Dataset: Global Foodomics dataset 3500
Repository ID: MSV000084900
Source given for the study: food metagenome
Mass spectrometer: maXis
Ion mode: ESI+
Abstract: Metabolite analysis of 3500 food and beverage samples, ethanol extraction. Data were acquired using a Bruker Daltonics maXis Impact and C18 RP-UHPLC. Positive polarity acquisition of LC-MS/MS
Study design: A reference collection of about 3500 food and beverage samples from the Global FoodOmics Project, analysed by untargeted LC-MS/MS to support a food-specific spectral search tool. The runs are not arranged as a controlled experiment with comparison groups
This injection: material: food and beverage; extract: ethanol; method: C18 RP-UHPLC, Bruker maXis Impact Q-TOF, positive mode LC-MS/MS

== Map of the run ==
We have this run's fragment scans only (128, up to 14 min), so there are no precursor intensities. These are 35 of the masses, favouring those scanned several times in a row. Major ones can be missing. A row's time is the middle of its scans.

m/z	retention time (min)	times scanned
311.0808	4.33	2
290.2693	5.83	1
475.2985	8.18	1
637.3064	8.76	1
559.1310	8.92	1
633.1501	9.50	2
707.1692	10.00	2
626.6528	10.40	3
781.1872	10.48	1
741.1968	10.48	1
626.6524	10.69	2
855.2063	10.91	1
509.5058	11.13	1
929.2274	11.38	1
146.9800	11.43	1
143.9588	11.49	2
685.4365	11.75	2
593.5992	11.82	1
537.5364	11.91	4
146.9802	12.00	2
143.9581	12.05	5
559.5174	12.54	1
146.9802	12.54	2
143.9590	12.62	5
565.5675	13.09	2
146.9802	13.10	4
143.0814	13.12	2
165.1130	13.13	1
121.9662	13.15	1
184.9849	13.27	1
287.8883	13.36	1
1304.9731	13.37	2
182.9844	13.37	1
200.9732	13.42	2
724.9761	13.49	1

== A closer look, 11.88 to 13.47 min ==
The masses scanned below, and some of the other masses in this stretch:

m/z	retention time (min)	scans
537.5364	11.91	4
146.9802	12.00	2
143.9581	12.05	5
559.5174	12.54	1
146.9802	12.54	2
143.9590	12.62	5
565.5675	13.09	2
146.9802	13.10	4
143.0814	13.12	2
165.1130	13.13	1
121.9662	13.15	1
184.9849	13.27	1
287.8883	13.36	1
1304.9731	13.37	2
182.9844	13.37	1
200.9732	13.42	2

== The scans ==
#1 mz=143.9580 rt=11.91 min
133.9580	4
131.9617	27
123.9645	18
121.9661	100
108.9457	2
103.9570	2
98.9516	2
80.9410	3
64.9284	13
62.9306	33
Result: Likely inorganic or metal-containing ion. Confidence 0.80.

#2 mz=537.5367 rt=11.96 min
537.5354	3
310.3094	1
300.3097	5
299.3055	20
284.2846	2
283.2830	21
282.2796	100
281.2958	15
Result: [M+H]+ of C34H68N2O2; a weak lead is N-[2-(hexadecanoylamino)ethyl]hexadecanamide, CCCCCCCCCCCCCCCC(=O)NCCNC(=O)CCCCCCCCCCCCCCC or something close to it. Confidence 0.68. Likely class: Fatty Acyls.

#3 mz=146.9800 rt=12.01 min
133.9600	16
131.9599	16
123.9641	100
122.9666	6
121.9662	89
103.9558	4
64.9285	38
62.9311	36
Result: Likely inorganic or metal-containing ion. Confidence 0.80.

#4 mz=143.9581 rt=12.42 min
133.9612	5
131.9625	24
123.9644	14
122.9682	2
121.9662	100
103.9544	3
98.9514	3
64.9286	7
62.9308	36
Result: Likely inorganic or metal-containing ion. Confidence 0.80.

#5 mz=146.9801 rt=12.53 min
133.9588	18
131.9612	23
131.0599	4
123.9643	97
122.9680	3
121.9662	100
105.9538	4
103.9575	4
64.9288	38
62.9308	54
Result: Likely inorganic or metal-containing ion. Confidence 0.80.

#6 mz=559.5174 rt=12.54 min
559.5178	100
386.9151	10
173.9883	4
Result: Likely inorganic or metal-containing ion. A better scan would help confirm this. Confidence 0.75.

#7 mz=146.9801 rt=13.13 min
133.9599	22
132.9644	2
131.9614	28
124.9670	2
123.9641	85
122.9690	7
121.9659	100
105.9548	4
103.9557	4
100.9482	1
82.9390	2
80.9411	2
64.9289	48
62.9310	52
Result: Likely inorganic or metal-containing ion. Confidence 0.80.

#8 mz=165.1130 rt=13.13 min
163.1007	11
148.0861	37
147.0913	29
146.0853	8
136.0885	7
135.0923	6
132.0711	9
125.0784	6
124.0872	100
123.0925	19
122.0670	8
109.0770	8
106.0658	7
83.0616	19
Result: Precursor loses NH3 to 148.0861. The ion is C8H13N4+. A better scan would help confirm this. Confidence 0.97.

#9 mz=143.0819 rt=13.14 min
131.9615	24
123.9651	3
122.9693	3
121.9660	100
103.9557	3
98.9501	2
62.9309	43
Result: Best ion formula, uncertain: C6H11N2O2+. Some main peaks are unassigned, so the spectrum may be mixed.

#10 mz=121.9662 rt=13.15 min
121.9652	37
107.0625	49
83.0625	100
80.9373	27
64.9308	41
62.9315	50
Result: Likely inorganic or metal-containing ion. A better scan would help confirm this. Confidence 0.78.

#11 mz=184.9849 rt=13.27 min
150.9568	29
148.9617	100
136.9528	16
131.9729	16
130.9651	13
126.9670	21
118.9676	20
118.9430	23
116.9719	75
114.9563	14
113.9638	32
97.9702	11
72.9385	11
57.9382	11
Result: Likely inorganic or metal-containing ion. Confidence 0.80.

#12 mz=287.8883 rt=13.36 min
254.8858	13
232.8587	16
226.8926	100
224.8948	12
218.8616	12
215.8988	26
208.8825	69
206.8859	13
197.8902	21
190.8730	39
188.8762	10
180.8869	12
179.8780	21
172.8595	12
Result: Likely inorganic or metal-containing ion. Confidence 0.80.

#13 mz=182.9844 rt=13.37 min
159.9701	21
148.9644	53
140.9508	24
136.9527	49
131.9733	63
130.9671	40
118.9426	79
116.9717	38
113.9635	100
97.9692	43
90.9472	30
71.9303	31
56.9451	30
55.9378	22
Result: Likely inorganic or metal-containing ion. Confidence 0.80.

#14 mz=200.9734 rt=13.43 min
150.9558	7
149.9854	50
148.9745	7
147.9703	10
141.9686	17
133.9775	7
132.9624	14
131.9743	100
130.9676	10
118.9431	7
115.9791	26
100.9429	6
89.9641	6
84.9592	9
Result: Likely inorganic or metal-containing ion. Confidence 0.80.

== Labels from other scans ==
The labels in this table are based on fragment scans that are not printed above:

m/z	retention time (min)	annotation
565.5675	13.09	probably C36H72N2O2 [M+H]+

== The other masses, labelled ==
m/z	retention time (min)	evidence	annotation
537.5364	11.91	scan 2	tentatively N-[2-(hexadecanoylamino)ethyl]hexadecanamide or an isomer, C34H68N2O2 [M+H]+, usually a lab contaminant
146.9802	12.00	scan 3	probably an inorganic or metal-containing ion
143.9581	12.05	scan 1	probably an inorganic or metal-containing ion
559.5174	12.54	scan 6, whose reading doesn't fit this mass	unknown
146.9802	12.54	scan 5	probably an inorganic or metal-containing ion
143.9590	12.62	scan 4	probably an inorganic or metal-containing ion
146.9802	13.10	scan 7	probably an inorganic or metal-containing ion
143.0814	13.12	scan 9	tentatively C6H11N2O2+ (the spectrum may be mixed)
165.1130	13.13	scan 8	probably C8H13N4+
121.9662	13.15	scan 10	probably an inorganic or metal-containing ion
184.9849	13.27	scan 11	probably an inorganic or metal-containing ion
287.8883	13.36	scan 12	probably an inorganic or metal-containing ion
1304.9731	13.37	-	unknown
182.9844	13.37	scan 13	probably an inorganic or metal-containing ion
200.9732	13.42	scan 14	probably an inorganic or metal-containing ion